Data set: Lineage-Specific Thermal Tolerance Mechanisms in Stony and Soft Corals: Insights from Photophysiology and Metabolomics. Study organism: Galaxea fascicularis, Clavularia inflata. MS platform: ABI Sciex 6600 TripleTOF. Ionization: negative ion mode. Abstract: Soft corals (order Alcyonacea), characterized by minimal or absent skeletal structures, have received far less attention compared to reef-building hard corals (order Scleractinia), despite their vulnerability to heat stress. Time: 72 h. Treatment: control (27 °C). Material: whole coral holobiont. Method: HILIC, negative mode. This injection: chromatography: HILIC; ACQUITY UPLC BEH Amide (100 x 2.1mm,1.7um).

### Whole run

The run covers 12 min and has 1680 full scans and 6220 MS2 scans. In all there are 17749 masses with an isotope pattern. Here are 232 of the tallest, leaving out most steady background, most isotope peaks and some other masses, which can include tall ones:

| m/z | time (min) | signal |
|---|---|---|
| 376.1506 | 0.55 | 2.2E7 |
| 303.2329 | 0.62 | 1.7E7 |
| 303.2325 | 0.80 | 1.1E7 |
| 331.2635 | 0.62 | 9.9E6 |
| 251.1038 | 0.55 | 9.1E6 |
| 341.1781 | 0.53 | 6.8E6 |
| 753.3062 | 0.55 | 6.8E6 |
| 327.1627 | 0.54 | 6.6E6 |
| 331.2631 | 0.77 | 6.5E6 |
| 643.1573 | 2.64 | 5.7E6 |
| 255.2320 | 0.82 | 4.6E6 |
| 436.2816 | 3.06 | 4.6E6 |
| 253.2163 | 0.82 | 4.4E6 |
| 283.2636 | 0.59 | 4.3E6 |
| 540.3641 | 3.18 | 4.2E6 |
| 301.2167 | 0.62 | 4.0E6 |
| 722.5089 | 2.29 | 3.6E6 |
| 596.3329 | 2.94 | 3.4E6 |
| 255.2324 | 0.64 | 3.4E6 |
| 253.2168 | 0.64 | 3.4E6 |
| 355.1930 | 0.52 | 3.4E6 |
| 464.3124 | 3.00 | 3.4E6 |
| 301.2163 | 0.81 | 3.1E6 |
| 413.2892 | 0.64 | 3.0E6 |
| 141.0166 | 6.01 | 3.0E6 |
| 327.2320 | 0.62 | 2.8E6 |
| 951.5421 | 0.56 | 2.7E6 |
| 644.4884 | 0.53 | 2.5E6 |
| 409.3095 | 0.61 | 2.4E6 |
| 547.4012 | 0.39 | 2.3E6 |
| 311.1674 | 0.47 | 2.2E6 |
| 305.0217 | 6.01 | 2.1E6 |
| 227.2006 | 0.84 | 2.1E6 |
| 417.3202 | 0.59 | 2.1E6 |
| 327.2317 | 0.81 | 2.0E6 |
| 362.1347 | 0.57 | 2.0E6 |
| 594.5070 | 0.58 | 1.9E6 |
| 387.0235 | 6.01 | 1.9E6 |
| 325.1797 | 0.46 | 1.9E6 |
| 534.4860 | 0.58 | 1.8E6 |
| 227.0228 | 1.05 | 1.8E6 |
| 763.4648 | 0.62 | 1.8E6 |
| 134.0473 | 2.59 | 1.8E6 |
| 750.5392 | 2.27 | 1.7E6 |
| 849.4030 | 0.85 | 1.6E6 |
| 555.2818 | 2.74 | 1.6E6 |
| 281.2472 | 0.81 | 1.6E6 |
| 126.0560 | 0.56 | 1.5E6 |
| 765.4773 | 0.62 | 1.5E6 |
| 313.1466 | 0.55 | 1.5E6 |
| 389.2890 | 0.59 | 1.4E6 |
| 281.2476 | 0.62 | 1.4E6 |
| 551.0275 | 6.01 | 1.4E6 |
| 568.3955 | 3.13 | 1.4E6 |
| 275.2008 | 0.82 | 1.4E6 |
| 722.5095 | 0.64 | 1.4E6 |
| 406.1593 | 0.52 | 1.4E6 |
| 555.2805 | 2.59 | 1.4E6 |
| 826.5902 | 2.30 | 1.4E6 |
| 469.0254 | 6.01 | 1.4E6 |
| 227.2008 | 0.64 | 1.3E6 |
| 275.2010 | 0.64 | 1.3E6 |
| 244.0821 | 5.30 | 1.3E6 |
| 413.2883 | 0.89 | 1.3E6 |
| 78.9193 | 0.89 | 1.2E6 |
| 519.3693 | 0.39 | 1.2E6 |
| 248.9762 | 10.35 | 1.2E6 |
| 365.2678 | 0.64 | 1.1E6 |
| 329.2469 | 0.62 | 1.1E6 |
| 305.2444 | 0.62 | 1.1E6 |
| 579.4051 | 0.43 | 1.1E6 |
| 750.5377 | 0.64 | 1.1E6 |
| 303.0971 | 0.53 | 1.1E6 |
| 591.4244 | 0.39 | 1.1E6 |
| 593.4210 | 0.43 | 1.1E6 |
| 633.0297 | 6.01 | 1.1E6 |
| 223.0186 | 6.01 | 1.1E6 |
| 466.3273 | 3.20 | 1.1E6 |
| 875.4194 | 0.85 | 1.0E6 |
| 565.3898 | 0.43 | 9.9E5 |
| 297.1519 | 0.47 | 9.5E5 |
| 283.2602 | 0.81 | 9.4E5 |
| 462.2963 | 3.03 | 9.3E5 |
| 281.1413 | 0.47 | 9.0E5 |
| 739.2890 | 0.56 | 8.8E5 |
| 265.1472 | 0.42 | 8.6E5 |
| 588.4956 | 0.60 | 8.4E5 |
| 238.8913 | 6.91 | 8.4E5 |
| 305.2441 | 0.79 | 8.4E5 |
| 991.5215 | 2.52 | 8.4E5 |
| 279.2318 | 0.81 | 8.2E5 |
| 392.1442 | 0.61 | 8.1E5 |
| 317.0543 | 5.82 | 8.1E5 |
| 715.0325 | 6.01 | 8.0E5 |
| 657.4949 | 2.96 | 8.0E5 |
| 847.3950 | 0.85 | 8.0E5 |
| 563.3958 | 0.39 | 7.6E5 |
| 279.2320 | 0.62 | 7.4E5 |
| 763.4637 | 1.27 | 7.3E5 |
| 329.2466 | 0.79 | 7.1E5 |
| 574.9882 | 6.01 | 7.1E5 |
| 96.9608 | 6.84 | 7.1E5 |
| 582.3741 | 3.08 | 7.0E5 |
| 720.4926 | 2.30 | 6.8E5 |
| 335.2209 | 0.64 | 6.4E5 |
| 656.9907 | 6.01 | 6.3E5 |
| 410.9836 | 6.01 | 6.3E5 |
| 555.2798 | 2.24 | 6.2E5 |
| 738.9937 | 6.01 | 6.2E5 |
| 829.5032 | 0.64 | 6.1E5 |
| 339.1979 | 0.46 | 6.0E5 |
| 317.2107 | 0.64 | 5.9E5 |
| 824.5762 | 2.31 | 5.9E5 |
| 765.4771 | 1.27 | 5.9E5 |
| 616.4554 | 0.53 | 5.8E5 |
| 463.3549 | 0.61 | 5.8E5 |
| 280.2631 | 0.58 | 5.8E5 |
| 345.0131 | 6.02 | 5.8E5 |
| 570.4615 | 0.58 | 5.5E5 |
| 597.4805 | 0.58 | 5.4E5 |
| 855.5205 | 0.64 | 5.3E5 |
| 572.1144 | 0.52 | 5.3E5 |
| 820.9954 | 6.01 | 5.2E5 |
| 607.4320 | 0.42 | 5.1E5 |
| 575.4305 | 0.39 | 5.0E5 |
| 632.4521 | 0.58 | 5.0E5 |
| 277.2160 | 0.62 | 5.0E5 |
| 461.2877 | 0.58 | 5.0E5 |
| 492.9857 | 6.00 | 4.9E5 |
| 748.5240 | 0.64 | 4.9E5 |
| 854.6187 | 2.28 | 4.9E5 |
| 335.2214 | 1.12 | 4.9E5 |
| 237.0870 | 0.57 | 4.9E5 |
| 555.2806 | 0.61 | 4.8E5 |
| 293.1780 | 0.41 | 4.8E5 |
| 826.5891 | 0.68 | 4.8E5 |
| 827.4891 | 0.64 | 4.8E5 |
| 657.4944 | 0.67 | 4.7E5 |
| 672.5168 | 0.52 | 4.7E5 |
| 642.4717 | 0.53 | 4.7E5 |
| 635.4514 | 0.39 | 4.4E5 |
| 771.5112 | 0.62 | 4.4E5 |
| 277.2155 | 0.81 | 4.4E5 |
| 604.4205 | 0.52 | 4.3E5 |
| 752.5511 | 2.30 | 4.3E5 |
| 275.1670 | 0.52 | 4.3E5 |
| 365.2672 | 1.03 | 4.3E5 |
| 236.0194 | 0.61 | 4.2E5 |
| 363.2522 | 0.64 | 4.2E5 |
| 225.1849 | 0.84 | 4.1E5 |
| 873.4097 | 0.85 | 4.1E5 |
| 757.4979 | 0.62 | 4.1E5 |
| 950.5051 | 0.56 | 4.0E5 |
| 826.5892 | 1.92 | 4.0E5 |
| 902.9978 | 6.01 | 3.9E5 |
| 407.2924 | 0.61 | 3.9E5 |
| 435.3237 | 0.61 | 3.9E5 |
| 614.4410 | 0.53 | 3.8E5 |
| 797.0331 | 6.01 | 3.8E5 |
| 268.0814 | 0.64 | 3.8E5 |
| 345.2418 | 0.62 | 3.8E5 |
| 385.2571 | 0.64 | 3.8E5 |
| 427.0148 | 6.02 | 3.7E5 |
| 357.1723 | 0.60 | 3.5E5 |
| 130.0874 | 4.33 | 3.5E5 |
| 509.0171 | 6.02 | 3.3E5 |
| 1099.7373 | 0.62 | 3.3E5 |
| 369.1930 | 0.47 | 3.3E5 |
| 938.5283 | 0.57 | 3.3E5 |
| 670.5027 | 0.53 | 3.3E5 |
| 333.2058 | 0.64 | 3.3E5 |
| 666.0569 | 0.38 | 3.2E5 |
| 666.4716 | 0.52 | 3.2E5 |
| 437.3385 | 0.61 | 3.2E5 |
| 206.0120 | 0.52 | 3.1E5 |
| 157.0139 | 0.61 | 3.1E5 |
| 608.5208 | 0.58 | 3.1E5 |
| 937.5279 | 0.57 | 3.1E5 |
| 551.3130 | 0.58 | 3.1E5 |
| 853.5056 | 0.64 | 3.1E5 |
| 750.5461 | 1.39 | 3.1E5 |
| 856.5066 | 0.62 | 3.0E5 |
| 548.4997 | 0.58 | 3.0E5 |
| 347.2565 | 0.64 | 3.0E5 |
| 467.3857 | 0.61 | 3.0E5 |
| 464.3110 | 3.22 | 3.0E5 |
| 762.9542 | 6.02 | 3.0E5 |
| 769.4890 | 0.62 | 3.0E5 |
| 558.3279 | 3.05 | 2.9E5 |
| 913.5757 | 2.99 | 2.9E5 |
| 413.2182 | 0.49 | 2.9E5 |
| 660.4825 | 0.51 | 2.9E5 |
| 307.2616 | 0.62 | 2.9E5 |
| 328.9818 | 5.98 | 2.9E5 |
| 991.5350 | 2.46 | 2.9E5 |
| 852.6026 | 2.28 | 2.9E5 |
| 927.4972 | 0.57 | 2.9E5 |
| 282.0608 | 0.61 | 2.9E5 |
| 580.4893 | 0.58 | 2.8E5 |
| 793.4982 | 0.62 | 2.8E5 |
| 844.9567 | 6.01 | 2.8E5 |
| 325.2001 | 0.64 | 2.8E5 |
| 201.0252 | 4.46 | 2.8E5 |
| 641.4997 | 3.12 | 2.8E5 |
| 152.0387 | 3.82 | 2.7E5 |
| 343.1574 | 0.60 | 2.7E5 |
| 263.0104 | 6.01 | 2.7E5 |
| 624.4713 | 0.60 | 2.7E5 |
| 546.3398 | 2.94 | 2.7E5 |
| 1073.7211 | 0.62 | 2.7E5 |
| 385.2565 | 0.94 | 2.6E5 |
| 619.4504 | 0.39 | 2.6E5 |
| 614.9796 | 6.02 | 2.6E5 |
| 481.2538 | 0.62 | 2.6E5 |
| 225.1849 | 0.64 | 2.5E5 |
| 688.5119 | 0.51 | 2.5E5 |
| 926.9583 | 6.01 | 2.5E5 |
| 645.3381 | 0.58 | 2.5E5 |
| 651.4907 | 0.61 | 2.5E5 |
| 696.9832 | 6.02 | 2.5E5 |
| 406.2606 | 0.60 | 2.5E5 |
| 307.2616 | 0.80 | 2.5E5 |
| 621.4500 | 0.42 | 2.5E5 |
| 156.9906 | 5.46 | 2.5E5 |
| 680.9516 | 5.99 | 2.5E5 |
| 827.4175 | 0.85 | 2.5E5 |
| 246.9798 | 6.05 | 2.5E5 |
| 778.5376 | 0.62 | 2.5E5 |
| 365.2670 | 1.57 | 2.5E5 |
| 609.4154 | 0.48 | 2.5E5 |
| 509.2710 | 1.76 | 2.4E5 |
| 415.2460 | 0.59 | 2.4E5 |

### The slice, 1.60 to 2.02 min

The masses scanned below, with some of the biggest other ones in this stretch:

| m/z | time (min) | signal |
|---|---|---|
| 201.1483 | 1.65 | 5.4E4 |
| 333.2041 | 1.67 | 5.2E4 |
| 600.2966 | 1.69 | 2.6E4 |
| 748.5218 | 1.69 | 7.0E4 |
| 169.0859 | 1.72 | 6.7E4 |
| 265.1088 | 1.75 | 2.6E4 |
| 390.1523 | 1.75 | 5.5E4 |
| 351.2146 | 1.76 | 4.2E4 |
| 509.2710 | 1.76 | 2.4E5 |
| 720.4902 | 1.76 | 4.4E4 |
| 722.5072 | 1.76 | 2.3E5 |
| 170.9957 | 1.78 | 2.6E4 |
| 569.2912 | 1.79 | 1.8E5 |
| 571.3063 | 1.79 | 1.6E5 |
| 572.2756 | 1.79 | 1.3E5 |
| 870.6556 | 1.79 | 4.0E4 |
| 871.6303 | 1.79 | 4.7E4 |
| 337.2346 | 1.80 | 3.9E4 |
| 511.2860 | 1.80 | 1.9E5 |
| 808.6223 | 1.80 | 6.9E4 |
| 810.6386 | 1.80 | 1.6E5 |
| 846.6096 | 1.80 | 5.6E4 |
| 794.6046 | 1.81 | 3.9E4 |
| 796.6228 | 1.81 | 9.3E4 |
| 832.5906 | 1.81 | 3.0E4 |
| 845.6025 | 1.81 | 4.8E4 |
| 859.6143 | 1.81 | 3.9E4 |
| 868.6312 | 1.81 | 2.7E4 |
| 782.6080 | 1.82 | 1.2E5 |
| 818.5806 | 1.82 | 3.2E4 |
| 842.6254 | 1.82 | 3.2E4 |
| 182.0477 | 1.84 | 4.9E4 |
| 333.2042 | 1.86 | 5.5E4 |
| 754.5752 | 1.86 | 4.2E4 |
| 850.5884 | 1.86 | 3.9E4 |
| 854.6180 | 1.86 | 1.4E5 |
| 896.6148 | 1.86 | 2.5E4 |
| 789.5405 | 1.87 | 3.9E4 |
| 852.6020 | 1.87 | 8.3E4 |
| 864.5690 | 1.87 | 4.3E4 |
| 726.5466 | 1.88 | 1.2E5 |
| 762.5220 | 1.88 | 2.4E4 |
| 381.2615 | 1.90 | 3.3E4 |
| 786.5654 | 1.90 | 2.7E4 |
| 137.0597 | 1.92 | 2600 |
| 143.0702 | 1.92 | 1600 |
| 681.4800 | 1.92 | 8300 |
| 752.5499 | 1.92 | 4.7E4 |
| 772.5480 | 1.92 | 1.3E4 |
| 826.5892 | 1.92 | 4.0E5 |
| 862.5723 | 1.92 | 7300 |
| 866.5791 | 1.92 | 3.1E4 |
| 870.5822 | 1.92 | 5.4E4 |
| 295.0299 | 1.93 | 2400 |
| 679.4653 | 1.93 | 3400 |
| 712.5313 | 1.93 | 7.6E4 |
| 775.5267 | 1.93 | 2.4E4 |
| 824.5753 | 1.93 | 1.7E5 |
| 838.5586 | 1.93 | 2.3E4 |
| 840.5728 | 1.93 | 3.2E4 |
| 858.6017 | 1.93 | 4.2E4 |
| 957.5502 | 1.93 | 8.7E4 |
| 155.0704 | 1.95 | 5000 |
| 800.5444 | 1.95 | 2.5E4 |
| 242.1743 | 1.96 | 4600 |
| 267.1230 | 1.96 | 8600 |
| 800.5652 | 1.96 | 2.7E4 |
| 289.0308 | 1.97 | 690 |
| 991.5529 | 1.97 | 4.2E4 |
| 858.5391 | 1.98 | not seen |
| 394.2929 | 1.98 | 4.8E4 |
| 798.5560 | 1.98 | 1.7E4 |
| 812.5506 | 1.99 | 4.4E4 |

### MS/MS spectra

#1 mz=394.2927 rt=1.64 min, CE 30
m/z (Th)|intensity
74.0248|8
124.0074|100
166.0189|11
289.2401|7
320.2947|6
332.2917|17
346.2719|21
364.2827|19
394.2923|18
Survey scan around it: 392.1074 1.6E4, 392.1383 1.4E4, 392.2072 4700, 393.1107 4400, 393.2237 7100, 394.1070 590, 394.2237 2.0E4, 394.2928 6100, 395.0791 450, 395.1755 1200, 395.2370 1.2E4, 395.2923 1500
Tentative composition C23H40NO4-. This scan alone may not settle the call. The spectrum may be mixed.

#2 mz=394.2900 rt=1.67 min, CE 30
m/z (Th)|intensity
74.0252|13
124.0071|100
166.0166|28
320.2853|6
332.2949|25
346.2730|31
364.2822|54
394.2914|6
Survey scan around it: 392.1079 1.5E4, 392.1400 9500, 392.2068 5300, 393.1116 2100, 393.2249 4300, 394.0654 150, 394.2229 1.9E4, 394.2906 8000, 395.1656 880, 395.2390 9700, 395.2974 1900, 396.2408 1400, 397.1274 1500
Tentative composition C23H40NO4-. This scan alone may not settle the call. The spectrum may be mixed.

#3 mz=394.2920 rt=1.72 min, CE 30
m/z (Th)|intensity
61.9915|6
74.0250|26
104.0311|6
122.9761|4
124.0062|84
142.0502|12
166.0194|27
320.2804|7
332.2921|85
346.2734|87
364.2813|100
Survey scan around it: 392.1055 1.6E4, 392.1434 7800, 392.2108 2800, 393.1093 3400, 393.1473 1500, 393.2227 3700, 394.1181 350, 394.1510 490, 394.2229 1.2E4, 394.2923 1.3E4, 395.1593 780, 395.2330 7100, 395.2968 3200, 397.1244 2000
Ion C23H40NO4-, likely [M-H]- of C23H41NO4; structure open.
Annotated peaks:
- 74.0250 = C2H4NO2-
- 142.0502 = C6H8NO3-
- 346.2734 = C22H36NO2- (loss of CH4O2)
- 364.2813 = C22H38NO3- (loss of CH2O)

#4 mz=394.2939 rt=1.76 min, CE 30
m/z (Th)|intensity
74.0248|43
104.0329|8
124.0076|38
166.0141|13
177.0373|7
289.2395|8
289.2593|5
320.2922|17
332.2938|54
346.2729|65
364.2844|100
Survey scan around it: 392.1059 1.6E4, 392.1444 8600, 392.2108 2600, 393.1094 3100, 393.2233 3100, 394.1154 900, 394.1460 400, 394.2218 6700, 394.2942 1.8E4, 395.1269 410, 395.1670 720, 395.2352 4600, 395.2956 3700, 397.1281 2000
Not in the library, but it fragments like FA 18:1 amide of serine offset by +26.0157 = +C2H2. So [M-H]- of C23H41NO4. Probably C2H2 more (two carbons and a double bond); the site is not known. The scaffold is a hypothesis.
Annotated peaks:
- 74.0248 = C2H4NO2-
- 320.2922 = C21H38NO- (loss of C2H2O3)
- 332.2938 = C22H38NO- (loss of CH2O3)
- 346.2729 = C22H36NO2- (loss of CH4O2)
- 364.2844 = C22H38NO3- (loss of CH2O)

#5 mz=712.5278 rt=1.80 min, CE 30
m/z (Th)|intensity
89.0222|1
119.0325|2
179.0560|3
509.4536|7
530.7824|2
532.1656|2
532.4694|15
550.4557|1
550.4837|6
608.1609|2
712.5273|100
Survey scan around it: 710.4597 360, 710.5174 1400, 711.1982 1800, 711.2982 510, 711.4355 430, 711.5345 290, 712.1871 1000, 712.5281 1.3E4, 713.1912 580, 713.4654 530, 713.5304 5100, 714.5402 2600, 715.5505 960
Ion C40H74NO9-, likely [M-H]- of C40H75NO9; structure open.
Annotated peaks:
- 179.0560 = C6H11O6-
- 509.4536 = C32H61O4-
- 532.4694 = C34H62NO3- (loss of C6H12O6)
- 550.4557 = C37H60NO2-
- 550.4837 = C34H64NO4- (loss of C6H10O5)
- 712.5273 = C40H74NO9- (precursor)

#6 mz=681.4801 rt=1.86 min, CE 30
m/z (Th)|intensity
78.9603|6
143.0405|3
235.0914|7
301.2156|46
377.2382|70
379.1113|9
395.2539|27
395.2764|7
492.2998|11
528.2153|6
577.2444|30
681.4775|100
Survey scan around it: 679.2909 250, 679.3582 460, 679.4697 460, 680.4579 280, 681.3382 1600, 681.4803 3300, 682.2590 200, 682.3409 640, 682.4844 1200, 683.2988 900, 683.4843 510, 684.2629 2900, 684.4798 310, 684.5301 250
Tentative composition C39H70O7P-.

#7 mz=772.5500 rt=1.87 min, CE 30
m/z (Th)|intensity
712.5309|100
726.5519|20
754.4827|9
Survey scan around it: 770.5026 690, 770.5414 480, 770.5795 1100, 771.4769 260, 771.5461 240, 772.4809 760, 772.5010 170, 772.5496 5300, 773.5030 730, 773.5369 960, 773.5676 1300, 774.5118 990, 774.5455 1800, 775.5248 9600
Appears at about the same time as scan 5, and the two masses fit one molecule, C40H75NO9, as [M-H]- there and [M+CH3COO]- here. The ion is then C42H78NO11-.
Annotated peaks:
- 712.5309 = C40H74NO9- (loss of C2H4O2)
- 726.5519 = C41H76NO9- (loss of CH2O2)

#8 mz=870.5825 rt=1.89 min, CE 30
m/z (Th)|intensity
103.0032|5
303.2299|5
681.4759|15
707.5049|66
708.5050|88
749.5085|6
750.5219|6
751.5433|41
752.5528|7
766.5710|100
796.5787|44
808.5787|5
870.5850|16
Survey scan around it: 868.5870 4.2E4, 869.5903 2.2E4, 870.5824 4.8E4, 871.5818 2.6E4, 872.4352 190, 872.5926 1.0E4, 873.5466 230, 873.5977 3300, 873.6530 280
Composition C47H85NO11P-; not identified further. This ion alone may not settle the call.
Annotated peaks:
- 103.0032 = C3H3O4-
- 303.2299 = C20H31O2-
- 681.4759 = C35H70O10P- (loss of C12H15NO)
- 749.5085 = C43H74O8P- (loss of C4H11NO3)
- 766.5710 = C44H81NO7P- (loss of C3H4O4)
- 796.5787 = C45H83NO8P- (loss of C2H2O3)
- 808.5787 = C46H83NO8P- (loss of CH2O3)
- 870.5850 = C47H85NO11P- (precursor)

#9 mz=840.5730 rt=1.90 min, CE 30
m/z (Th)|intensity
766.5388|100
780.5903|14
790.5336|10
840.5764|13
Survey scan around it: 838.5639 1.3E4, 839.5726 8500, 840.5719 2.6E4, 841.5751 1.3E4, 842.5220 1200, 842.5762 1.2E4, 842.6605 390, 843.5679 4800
Ion C46H83NO10P-, likely [M+CH3COO]- of C44H80NO8P; structure open. This scan alone may not settle the call.
Annotated peaks:
- 790.5336 = C45H77NO8P-
- 840.5764 = C46H83NO10P- (precursor)

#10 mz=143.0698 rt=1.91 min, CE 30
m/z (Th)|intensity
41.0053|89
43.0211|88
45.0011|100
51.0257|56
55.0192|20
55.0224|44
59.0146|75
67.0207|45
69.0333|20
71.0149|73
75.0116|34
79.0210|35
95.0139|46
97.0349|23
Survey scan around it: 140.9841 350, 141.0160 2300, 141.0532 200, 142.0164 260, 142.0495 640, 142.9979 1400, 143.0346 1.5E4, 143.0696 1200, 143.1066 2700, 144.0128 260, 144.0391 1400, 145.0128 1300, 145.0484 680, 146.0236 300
Composition C7H11O3-; not identified further. This scan alone may not settle the call. Some main peaks are unassigned, so the spectrum may be mixed. The spectrum may be mixed.

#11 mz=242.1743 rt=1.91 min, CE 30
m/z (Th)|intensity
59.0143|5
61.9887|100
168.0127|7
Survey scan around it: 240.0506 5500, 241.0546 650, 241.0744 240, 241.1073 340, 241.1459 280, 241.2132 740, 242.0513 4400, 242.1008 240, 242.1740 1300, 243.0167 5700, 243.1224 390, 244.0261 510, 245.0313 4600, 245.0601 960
Tentative composition C13H24NO3-. The spectrum may be mixed.
Annotated peaks:
- 59.0143 = C2H3O2- (loss of C11H21NO)

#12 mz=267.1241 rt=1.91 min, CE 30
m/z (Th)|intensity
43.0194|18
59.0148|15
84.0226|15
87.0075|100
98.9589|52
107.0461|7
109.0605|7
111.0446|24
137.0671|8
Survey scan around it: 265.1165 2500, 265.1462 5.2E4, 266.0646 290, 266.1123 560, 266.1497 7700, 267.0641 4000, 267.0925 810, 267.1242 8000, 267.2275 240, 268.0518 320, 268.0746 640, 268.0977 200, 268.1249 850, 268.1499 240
Tentative composition C14H19O5-. This ion alone may not settle the call.
Annotated peaks:
- 43.0194 = C2H3O-
- 59.0148 = C2H3O2-
- 87.0075 = C3H3O3- (loss of C11H16O2)
- 111.0446 = C6H7O2- (loss of C8H12O3)

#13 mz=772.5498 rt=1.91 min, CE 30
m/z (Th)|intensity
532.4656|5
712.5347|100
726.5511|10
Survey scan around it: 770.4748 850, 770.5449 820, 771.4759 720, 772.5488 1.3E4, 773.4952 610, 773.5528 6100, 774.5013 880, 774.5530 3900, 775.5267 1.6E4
Comes out with scan 5, and together they fit one molecule, C40H75NO9, as [M-H]- there and [M+CH3COO]- here. That would make the ion C42H78NO11-.
Annotated peaks:
- 712.5347 = C40H74NO9- (loss of C2H4O2)
- 726.5511 = C41H76NO9- (loss of CH2O2)

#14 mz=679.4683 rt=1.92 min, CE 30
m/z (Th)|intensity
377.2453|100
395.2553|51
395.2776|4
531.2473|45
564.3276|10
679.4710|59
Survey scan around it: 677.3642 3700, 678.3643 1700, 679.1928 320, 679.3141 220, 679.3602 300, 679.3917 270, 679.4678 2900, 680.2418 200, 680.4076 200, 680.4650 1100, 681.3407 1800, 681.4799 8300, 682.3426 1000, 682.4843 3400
Likely the lipid PA O-36:5 (C39H69O7P, [M-H]-).
Annotated peaks:
- 377.2453 = C19H38O5P-
- 395.2553 = C19H40O6P-
- 679.4710 = C39H68O7P- (precursor)

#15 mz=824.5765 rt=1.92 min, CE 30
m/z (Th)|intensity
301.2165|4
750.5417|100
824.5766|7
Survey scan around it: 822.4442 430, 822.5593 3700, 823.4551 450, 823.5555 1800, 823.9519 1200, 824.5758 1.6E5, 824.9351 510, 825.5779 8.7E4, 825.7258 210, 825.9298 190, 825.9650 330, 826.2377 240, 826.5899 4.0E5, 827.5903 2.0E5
Tentatively the lipid PC O-36:5 (C44H80NO7P, [M+CH3COO]-).
Annotated peaks:
- 301.2165 = C20H29O2-
- 750.5417 = C43H77NO7P- (loss of C3H6O2)
- 824.5766 = C46H83NO9P- (precursor)

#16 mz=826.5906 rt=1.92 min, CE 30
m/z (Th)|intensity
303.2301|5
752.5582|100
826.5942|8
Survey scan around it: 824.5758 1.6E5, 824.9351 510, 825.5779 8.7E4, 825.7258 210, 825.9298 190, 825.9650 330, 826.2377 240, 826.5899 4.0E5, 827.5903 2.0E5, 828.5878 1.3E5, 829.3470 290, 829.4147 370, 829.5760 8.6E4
Ion C46H85NO9P-, likely [M+CH3COO]- of C44H82NO7P; structure open.
Annotated peaks:
- 303.2301 = C20H31O2-
- 826.5942 = C46H85NO9P- (precursor)

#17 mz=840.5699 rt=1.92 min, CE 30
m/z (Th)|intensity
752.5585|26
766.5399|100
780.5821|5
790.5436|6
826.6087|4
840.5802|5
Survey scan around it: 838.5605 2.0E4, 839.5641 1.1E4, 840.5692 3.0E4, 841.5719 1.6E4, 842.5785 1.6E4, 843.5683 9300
Tentative composition C46H83NO10P-. Class: Glycerophospholipids.

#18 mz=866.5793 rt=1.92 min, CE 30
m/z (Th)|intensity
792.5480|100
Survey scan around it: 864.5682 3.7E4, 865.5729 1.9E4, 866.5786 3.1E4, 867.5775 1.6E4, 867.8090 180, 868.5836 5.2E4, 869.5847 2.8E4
Likely the lipid PC 38:6 (C46H80NO8P, [M+CH3COO]-). The selected precursor is its M+2 isotope peak.

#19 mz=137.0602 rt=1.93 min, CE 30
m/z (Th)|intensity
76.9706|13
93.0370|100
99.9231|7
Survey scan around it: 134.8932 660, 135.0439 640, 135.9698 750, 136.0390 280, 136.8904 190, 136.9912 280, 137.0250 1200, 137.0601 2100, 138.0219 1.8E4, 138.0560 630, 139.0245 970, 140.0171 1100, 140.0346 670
Tentative composition C8H9O2-. May be an in-source fragment. Some main peaks are unassigned, so the spectrum may be mixed.

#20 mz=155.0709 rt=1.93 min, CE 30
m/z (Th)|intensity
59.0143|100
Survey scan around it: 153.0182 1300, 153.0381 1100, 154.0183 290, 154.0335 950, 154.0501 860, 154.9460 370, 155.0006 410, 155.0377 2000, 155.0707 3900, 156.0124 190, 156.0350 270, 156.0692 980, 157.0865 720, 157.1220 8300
Composition C8H11O3-; not identified further.
Annotated peaks:
- 59.0143 = C2H3O2- (loss of C6H8O)

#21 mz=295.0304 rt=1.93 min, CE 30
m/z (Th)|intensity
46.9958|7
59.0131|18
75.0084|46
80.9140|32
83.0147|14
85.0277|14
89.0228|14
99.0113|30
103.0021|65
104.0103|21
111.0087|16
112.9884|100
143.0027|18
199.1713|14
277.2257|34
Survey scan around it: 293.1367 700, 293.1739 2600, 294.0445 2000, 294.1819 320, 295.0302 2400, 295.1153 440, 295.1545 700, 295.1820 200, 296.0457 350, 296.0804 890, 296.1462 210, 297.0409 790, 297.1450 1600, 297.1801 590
Ion C9H11O11-, likely [M-H]- of C9H12O11; structure open.
Annotated peaks:
- 59.0131 = C2H3O2-
- 75.0084 = C2H3O3-
- 83.0147 = C4H3O2-
- 85.0277 = C4H5O2-
- 89.0228 = C3H5O3-
- 103.0021 = C3H3O4- (loss of C6H8O7)
- 111.0087 = C5H3O3- (loss of C4H8O8)
- 112.9884 = C4HO4- (loss of C5H10O7)

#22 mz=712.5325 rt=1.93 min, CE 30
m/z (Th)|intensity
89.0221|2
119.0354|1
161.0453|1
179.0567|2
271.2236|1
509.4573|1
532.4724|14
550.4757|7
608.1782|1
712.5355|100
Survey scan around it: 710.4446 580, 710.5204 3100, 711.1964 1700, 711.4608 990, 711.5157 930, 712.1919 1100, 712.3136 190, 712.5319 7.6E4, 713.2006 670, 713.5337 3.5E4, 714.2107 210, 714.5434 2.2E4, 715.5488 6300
Composition C40H74NO9-; not identified further.
Annotated peaks:
- 119.0354 = C4H7O4-
- 161.0453 = C6H9O5-
- 179.0567 = C6H11O6-
- 509.4573 = C32H61O4-
- 532.4724 = C34H62NO3- (loss of C6H12O6)
- 712.5355 = C40H74NO9- (precursor)

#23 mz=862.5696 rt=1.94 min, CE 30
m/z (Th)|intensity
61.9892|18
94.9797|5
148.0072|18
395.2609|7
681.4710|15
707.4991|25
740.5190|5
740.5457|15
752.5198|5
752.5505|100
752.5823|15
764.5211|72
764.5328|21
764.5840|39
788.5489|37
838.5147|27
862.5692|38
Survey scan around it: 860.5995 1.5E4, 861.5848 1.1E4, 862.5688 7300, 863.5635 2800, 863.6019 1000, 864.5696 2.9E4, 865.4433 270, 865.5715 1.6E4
Tentative composition C46H86ClNO9P-. This ion alone may not settle the call.

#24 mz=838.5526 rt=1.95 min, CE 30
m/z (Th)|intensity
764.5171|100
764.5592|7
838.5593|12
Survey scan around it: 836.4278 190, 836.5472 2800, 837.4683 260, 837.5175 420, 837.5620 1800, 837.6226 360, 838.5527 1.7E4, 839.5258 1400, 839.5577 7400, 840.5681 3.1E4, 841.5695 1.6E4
Composition C44H82NNaO10P-; not identified further. This ion alone may not settle the call.

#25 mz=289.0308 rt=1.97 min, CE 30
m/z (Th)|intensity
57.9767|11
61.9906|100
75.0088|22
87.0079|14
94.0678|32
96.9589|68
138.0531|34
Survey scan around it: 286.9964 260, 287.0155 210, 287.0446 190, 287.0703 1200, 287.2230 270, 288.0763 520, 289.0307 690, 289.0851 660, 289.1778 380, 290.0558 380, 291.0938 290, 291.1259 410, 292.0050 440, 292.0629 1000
Fragments with one fitting formula: 87.0079 C3H3O3-, 75.0088 C2H3O3-. The spectrum may be mixed.

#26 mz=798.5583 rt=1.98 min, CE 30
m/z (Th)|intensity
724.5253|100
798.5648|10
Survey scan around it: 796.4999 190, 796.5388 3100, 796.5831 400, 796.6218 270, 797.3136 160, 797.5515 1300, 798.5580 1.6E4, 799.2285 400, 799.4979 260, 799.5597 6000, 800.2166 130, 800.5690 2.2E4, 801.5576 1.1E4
Composition C44H81NO9P-; not identified further.
Annotated peaks:
- 724.5253 = C41H75NO7P- (loss of C3H6O2)
- 798.5648 = C44H81NO9P- (precursor)

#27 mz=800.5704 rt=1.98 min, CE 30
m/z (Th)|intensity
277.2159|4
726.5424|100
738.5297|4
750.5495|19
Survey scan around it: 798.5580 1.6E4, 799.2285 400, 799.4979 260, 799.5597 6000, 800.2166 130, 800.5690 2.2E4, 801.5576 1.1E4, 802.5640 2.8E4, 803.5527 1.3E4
Tentative composition C44H81NO9P-. The selected precursor is its M+2 isotope peak.

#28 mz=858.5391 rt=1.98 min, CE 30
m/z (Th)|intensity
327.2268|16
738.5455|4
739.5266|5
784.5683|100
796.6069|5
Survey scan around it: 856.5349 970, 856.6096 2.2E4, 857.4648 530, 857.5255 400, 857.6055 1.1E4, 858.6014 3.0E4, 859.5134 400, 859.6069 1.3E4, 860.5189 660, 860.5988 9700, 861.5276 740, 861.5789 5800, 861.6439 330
Composition C45H81NO12P-; not identified further. This ion alone may not settle the call.

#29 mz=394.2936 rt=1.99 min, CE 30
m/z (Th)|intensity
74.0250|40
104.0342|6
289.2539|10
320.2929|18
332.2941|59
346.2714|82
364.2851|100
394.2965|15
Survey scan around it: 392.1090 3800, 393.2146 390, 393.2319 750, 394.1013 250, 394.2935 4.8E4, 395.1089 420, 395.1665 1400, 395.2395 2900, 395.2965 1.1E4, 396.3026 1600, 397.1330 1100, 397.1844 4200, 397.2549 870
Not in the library, but it fragments like FA 18:1 amide of serine offset by +26.0157 = +C2H2. That gives C23H41NO4 ([M-H]-). Most simply C2H2 more (two carbons and a double bond), position undetermined.
Annotated peaks:
- 74.0250 = C2H4NO2-
- 104.0342 = C3H6NO3-
- 289.2539 = C20H33O- (loss of C3H7NO3)
- 320.2929 = C21H38NO- (loss of C2H2O3)
- 332.2941 = C22H38NO- (loss of CH2O3)
- 346.2714 = C22H36NO2- (loss of CH4O2)
- 364.2851 = C22H38NO3- (loss of CH2O)
- 394.2965 = C23H40NO4- (precursor)

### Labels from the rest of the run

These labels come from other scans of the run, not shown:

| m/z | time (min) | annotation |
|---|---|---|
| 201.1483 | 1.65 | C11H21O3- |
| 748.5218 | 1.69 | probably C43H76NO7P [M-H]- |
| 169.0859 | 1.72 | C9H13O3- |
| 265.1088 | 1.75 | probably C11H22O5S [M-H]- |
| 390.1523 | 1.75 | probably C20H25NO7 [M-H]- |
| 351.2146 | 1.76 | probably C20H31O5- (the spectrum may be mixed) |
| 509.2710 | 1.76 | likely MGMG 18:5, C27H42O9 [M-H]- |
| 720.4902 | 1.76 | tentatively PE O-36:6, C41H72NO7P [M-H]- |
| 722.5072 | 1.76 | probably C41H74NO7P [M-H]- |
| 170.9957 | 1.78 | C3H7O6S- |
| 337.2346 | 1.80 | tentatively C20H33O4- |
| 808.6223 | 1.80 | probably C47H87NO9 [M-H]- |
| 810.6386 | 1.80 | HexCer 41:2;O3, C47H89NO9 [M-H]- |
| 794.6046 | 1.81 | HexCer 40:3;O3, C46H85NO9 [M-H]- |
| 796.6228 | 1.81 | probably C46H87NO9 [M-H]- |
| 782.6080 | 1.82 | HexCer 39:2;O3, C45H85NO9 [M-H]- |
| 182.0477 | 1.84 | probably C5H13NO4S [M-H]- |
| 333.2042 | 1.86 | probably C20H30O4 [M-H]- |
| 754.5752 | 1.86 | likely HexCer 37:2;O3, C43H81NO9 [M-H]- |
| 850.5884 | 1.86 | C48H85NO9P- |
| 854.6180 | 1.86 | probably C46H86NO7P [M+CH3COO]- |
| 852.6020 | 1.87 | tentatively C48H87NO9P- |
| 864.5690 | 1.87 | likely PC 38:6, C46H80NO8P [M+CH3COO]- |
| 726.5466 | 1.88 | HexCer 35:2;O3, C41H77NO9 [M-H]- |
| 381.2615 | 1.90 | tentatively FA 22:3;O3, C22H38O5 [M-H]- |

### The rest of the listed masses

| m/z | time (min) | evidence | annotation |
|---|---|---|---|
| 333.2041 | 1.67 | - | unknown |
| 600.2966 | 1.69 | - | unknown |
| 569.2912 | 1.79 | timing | probably [M+CH3COO]- of the molecule that gives 509.2710 (likely MGMG 18:5) |
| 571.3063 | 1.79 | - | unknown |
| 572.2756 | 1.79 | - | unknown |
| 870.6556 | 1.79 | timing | probably [M+CH3COO]- of the molecule that gives 810.6386 (HexCer 41:2;O3) |
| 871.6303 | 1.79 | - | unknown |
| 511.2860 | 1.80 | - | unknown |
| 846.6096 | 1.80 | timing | probably [M+Cl]- of the molecule that gives 810.6386 (HexCer 41:2;O3) |
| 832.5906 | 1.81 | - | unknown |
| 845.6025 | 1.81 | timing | probably [M+NO3]- of the molecule that gives 782.6080 (HexCer 39:2;O3) |
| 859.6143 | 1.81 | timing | probably [M+NO3]- of the molecule that gives 796.6228 (C46H87NO9) |
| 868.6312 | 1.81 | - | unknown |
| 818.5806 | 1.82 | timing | probably [M+Cl]- of the molecule that gives 782.6080 (HexCer 39:2;O3) |
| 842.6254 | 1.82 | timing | probably [M+CH3COO]- of the molecule that gives 782.6080 (HexCer 39:2;O3) |
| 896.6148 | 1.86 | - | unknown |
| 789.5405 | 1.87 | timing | probably [M+NO3]- of the molecule that gives 726.5466 (HexCer 35:2;O3) |
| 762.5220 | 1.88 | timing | probably [M+Cl]- of the molecule that gives 726.5466 (HexCer 35:2;O3) |
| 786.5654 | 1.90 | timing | probably [M+CH3COO]- of the molecule that gives 726.5466 (HexCer 35:2;O3) |
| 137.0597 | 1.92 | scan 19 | tentatively C8H9O2- (the spectrum may be mixed) |
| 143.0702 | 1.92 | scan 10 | probably C7H11O3- (the spectrum may be mixed) |
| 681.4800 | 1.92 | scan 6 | tentatively C39H70O7P- |
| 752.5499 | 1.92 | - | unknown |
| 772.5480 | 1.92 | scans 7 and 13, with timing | probably [M+HCOO]- of the molecule that gives 726.5466 (HexCer 35:2;O3) |
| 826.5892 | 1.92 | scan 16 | probably C44H82NO7P [M+CH3COO]- |
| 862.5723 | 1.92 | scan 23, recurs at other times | tentatively C46H86ClNO9P- (perhaps background, or a peak's tail) |
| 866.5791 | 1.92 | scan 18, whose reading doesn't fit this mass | unknown |
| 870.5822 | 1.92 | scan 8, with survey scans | probably an isotope peak of 868.5856, and not the ion that its scan alone suggests |
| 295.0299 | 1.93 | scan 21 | probably C9H12O11 [M-H]- |
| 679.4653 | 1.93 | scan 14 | likely PA O-36:5, C39H69O7P [M-H]- |
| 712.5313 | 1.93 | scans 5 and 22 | probably C40H75NO9 [M-H]- |
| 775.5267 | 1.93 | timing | probably [M+NO3]- of the molecule that gives 712.5313 (C40H75NO9) |
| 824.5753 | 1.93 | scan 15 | tentatively PC O-36:5, C44H80NO7P [M+CH3COO]- |
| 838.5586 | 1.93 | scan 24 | probably C44H82NNaO10P- |
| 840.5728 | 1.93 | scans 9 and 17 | probably C44H80NO8P [M+CH3COO]- |
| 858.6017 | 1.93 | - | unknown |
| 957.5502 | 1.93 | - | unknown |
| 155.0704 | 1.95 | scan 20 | C8H11O3- |
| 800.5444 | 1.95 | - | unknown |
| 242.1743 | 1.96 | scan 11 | tentatively C13H24NO3- (the spectrum may be mixed) |
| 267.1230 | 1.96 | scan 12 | tentatively C14H19O5- |
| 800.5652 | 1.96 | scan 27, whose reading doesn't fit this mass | unknown |
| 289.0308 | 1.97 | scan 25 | unknown |
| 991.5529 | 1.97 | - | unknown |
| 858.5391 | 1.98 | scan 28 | probably C45H81NO12P- (not in the survey scan, so doubtful) |
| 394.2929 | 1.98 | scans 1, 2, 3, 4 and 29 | probably C23H41NO4 [M-H]- |
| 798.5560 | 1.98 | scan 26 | C44H81NO9P- |
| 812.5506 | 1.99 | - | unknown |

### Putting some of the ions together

- At 1.76 min, 2 masses probably come from one molecule, likely MGMG 18:5 (C27H42O9): 509.2710 [M-H]- and 569.2912 [M+CH3COO]-.
- At 1.80 min, 3 masses probably come from one molecule, HexCer 41:2;O3 (C47H89NO9): 810.6386 [M-H]-, 870.6556 [M+CH3COO]- and 846.6096 [M+Cl]-.
- At 1.81 min, 2 masses probably come from one molecule, C46H87NO9: 796.6228 [M-H]- and 859.6143 [M+NO3]-.
- At 1.82 min, 4 masses probably come from one molecule, HexCer 39:2;O3 (C45H85NO9): 782.6080 [M-H]-, 842.6254 [M+CH3COO]-, 818.5806 [M+Cl]- and 845.6025 [M+NO3]-.
- At 1.88 min, 5 masses probably come from one molecule, HexCer 35:2;O3 (C41H77NO9): 726.5466 [M-H]-, 772.5480 [M+HCOO]-, 786.5654 [M+CH3COO]-, 762.5220 [M+Cl]- and 789.5405 [M+NO3]-.
- At 1.93 min, 2 masses probably come from one molecule, C40H75NO9: 712.5313 [M-H]- and 775.5267 [M+NO3]-.